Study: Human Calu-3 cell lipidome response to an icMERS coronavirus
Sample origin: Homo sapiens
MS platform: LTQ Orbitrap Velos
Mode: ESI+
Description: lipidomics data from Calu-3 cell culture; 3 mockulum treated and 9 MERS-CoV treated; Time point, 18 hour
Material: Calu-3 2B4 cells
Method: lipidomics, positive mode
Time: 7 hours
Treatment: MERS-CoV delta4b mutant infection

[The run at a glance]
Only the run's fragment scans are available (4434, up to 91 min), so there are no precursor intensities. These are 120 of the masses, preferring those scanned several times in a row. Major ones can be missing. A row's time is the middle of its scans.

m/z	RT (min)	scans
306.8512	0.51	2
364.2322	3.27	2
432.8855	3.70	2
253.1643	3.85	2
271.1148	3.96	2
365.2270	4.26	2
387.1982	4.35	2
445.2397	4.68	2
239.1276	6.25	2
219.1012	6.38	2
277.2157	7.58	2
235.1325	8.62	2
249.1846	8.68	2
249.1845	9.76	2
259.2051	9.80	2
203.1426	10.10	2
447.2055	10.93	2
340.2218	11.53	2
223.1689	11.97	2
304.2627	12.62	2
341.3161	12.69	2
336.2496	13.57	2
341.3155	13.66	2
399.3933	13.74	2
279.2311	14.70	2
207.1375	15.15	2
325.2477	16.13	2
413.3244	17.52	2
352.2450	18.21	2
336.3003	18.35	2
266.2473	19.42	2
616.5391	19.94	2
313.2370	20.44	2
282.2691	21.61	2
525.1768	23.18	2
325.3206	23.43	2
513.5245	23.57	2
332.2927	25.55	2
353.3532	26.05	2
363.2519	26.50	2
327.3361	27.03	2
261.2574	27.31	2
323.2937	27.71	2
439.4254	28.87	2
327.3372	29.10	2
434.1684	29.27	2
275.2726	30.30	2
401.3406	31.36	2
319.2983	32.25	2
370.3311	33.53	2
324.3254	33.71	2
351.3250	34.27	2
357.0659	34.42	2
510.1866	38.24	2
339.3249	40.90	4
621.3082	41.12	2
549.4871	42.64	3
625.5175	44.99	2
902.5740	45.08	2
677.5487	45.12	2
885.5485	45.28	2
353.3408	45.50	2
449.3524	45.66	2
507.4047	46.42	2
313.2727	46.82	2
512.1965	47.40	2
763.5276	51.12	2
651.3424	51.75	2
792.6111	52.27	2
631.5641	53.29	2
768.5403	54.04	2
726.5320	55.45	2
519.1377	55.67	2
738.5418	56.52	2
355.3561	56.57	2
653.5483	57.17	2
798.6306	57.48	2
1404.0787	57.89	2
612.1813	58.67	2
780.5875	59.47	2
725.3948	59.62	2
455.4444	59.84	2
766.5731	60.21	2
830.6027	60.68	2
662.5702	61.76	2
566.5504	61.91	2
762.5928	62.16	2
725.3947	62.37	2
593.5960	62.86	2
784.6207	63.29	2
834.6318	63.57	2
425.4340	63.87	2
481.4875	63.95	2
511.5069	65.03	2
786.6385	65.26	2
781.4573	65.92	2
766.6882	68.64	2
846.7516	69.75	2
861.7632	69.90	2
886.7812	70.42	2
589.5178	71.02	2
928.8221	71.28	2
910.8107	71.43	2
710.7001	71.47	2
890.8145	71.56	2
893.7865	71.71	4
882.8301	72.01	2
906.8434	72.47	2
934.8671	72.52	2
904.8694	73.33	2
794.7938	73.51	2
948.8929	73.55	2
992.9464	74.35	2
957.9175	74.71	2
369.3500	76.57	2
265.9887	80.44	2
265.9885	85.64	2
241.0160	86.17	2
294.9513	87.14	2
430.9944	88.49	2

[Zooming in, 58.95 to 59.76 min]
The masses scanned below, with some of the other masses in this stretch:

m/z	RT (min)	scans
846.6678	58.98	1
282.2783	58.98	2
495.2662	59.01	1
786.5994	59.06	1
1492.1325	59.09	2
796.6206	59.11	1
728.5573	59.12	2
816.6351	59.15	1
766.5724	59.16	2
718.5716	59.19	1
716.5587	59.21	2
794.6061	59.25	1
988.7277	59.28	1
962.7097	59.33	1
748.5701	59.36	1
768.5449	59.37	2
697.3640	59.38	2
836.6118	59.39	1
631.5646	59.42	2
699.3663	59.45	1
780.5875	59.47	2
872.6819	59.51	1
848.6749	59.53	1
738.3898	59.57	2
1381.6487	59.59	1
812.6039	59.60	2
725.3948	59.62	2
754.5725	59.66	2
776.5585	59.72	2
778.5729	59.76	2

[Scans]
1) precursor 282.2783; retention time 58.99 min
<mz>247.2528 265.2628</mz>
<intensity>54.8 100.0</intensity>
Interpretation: Ion formula C18H36NO+; adduct and structure open. This scan alone may not settle the call. Some main peaks are unassigned, so the spectrum may be mixed.

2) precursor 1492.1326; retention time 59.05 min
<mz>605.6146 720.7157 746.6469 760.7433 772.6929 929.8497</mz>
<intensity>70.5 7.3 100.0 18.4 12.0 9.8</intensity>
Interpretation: Best ion formula, uncertain: C82H161N2O16P2+. This ion alone may not settle the call. Some main peaks are unassigned, so the spectrum may be mixed.

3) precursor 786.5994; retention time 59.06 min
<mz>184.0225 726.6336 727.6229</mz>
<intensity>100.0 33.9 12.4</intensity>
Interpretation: Best ion formula, uncertain: C44H85NO8P+. This scan alone may not settle the call.

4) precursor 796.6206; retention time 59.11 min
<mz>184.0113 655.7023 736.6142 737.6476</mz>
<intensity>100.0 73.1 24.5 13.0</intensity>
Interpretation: Best ion formula, uncertain: C46H87NO7P+.

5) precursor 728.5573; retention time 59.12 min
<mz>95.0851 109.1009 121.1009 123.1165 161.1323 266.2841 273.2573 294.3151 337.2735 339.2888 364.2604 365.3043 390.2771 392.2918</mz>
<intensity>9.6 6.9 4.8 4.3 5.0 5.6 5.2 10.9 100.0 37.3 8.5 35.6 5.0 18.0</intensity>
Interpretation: C41H79NO7P+; most likely C41H78NO7P as [M+H]+. No structure assigned. (p = 1.00). Class: Glycerophospholipids.
Peak assignments:
  m/z 95.0851 C7H11+
  m/z 109.1009 C8H13+
  m/z 121.1009 C9H13+
  m/z 123.1165 C9H15+
  m/z 161.1323 C12H17+
  m/z 266.2841 C18H36N+
  m/z 273.2573 C20H33+
  m/z 294.3151 C20H40N+
  m/z 337.2735 C21H37O3+
  m/z 339.2888 C21H39O3+
  m/z 364.2604 C18H39NO4P+
  m/z 365.3043 C23H41O3+
  m/z 392.2918 C20H43NO4P+

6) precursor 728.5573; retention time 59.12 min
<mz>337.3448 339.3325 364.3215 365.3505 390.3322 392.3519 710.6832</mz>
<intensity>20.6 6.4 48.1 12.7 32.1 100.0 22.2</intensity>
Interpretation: Likely the lipid PE 36:1 (C41H80NO8P, [M+H-H2O]+). (p = 0.72).
Peak assignments:
  m/z 337.3448 C23H45O+
  m/z 364.3215 C23H42NO2+
  m/z 392.3519 C25H46NO2+

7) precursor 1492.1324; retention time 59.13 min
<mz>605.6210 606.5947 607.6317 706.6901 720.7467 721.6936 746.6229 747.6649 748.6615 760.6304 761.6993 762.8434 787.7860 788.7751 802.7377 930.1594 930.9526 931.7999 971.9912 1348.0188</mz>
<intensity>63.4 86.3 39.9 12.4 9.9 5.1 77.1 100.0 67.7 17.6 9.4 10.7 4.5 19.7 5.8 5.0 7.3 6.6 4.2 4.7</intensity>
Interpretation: Best ion formula, uncertain: C82H161N2O16P2+. This ion alone may not settle the call. Some main peaks are unassigned, so the spectrum may be mixed.

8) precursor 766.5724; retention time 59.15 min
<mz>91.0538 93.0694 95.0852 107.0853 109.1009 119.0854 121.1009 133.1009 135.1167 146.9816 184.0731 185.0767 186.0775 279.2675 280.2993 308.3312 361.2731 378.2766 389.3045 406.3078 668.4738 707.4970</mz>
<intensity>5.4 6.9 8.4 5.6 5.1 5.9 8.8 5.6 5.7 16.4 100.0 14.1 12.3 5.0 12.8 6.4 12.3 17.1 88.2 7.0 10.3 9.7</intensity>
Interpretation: Ion formula C44H81NO7P+; adduct and structure open. (p = 0.98). Class: Glycerophospholipids.
Peak assignments:
  m/z 91.0538 C7H7+
  m/z 93.0694 C7H9+
  m/z 95.0852 C7H11+
  m/z 107.0853 C8H11+
  m/z 109.1009 C8H13+
  m/z 119.0854 C9H11+
  m/z 121.1009 C9H13+
  m/z 133.1009 C10H13+
  m/z 135.1167 C10H15+
  m/z 184.0731 C5H15NO4P+
  m/z 279.2675 C19H35O+
  m/z 280.2993 C19H38N+
  m/z 308.3312 C21H42N+
  m/z 361.2731 C23H37O3+
  m/z 378.2766 C19H41NO4P+
  m/z 389.3045 C25H41O3+
  m/z 406.3078 C21H45NO4P+
  m/z 668.4738 C38H69O7P+•

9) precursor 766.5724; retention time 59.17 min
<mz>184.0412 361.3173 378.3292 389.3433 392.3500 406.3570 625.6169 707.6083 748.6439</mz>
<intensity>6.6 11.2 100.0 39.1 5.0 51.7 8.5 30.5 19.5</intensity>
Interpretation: Best ion formula, uncertain: C44H81NO7P+. This scan alone may not settle the call. (p = 0.77)

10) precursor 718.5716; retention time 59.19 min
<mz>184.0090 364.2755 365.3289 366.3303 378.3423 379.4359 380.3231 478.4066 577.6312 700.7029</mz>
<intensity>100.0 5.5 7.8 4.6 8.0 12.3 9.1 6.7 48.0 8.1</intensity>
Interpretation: Best ion formula, uncertain: C40H81NO7P+. This scan alone may not settle the call.

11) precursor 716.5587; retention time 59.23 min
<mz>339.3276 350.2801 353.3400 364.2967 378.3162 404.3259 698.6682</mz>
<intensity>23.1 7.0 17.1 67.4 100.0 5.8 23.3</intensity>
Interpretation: C40H79NO7P+; most likely C40H78NO7P as [M+H]+. No structure assigned. (p = 0.93). Class: Glycerophospholipids. This scan alone may not settle the call.
Peak assignments:
  m/z 350.2801 C18H41NO3P+
  m/z 353.3400 C23H45O2+
  m/z 364.2967 C19H43NO3P+
  m/z 378.3162 C27H40N+

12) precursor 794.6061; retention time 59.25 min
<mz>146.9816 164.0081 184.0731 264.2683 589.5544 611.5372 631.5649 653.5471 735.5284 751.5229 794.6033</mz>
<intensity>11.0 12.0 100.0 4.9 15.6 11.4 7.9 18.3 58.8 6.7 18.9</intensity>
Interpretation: Lipid PC O-38:5 (C46H84NO7P, [M+H]+); chains and positions are not fixed. (p = 0.92).
Peak assignments:
  m/z 184.0731 C5H15NO4P+
  m/z 264.2683 C18H34N+
  m/z 589.5544 C39H73O3+
  m/z 611.5372 C41H71O3+ loss of C5H14NO4P
  m/z 631.5649 C41H75O4+ loss of C5H10NO3P
  m/z 735.5284 C43H76O7P+ loss of C3H9N
  m/z 794.6033 precursor

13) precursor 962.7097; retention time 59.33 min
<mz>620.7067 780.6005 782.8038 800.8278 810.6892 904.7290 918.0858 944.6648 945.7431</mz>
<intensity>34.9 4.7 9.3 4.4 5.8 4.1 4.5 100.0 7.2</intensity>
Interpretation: Best ion formula, uncertain: C52H100NO14+. This scan alone may not settle the call. Some main peaks are unassigned, so the spectrum may be mixed.

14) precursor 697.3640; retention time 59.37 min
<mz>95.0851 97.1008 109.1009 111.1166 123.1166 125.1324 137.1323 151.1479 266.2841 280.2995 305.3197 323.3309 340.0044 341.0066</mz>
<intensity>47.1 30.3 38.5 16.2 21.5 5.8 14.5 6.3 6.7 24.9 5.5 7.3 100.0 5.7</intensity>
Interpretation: Fragments with one fitting formula: 151.1479 C11H19+, 137.1323 C10H17+, 125.1324 C9H17+, 123.1166 C9H15+, 111.1166 C8H15+, 109.1009 C8H13+, 97.1008 C7H13+, 95.0851 C7H11+.

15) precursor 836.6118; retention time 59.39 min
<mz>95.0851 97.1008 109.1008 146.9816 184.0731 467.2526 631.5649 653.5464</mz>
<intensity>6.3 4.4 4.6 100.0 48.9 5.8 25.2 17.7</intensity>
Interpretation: C46H88NNaO8P+; most likely C46H88NO8P as [M+Na]+. No structure assigned. (p = 0.79). Class: Glycerophospholipids. This scan alone may not settle the call.
Peak assignments:
  m/z 95.0851 C7H11+
  m/z 97.1008 C7H13+
  m/z 109.1008 C8H13+
  m/z 146.9816 C2H5NaO4P+
  m/z 467.2526 C23H41NaO6P+

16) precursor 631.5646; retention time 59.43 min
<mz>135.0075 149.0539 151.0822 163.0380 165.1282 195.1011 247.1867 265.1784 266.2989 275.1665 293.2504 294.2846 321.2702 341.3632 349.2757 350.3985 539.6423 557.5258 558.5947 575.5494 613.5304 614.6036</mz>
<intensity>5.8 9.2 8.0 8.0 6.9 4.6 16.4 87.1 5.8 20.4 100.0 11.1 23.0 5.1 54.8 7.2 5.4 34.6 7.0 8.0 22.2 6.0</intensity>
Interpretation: Ion formula C41H75O4+; adduct and structure open. This scan alone may not settle the call.

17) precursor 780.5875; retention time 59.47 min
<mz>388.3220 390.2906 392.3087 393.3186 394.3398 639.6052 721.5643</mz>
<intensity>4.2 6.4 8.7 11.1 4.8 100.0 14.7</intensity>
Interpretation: Tentatively the lipid PE 40:3 (C45H84NO8P, [M+H-H2O]+). (p = 0.69).
Peak assignments:
  m/z 388.3220 C25H42NO2+
  m/z 639.6052 C44H79O2+ loss of CH4NO5P

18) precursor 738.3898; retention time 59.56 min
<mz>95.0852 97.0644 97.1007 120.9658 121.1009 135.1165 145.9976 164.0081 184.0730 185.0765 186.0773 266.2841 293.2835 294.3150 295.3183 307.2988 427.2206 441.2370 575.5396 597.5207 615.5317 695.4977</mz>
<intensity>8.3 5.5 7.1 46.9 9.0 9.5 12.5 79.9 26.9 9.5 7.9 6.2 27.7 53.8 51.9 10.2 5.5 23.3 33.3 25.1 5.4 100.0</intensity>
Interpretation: Fragments with one fitting formula: 135.1165 C10H15+, 121.1009 C9H13+, 97.1007 C7H13+, 97.0644 C6H9O+, 95.0852 C7H11+.

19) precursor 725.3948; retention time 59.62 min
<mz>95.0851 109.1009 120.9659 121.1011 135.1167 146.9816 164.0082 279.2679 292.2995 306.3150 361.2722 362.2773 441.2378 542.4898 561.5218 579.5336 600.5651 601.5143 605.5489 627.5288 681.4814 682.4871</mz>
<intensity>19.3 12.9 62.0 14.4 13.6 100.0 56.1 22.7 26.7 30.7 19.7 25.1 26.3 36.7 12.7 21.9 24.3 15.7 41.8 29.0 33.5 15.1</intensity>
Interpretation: Fragments with one fitting formula: 135.1167 C10H15+, 121.1011 C9H13+, 109.1009 C8H13+, 95.0851 C7H11+.

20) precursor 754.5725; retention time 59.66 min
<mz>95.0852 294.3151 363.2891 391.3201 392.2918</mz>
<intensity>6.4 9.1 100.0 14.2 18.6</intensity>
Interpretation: Ion formula C43H81NO7P+; adduct and structure open. (p = 1.00). Class: Glycerophospholipids.
Peak assignments:
  m/z 95.0852 C7H11+
  m/z 294.3151 C20H40N+
  m/z 363.2891 C23H39O3+
  m/z 391.3201 C25H43O3+
  m/z 392.2918 C20H43NO4P+

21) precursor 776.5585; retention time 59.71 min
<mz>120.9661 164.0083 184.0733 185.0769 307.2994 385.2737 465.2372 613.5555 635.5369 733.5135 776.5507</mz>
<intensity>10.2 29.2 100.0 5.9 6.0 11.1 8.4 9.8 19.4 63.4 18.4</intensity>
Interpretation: Level 4: C45H79NO7P+.
Peak assignments:
  m/z 184.0733 C5H15NO4P+
  m/z 307.2994 C21H39O+
  m/z 385.2737 C25H37O3+
  m/z 613.5555 C41H73O3+ loss of C4H6NO4P
  m/z 733.5135 C43H74O7P+ loss of C2H5N
  m/z 776.5507 precursor

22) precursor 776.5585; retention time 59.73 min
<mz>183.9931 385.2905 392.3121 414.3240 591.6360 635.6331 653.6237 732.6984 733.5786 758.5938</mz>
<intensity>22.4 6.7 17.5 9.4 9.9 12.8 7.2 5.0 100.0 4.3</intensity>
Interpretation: Best ion formula, uncertain: C45H79NO7P+. This scan alone may not settle the call.

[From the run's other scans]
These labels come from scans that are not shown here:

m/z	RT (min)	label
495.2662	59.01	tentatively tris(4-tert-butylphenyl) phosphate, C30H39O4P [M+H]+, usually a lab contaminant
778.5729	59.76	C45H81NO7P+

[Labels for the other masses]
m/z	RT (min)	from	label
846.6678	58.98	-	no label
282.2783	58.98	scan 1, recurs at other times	probably C18H36NO+ (the spectrum may be mixed) (perhaps background, or a peak's tail)
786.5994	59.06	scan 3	tentatively C44H85NO8P+
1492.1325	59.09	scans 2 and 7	tentatively C82H161N2O16P2+ (the spectrum may be mixed)
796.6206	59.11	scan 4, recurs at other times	tentatively C46H87NO7P+ (perhaps background, or a peak's tail)
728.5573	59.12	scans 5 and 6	likely PE 36:1, C41H80NO8P [M+H-H2O]+
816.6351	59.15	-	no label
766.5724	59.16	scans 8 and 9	C44H81NO7P+
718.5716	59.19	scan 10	tentatively C40H81NO7P+
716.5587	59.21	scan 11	probably C40H78NO7P [M+H]+
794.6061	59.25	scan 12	PC O-38:5, C46H84NO7P [M+H]+
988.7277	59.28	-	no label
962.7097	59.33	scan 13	tentatively C52H100NO14+ (the spectrum may be mixed)
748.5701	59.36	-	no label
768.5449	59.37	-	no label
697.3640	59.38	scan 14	no label
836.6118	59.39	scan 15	probably C46H88NO8P [M+Na]+
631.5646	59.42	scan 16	probably C41H75O4+
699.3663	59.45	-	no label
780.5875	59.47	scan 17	tentatively PE 40:3, C45H84NO8P [M+H-H2O]+
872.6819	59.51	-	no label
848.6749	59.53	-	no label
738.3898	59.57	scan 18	no label
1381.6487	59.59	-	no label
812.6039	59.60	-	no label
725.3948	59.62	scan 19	no label
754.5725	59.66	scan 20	C43H81NO7P+
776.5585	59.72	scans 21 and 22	C45H79NO7P+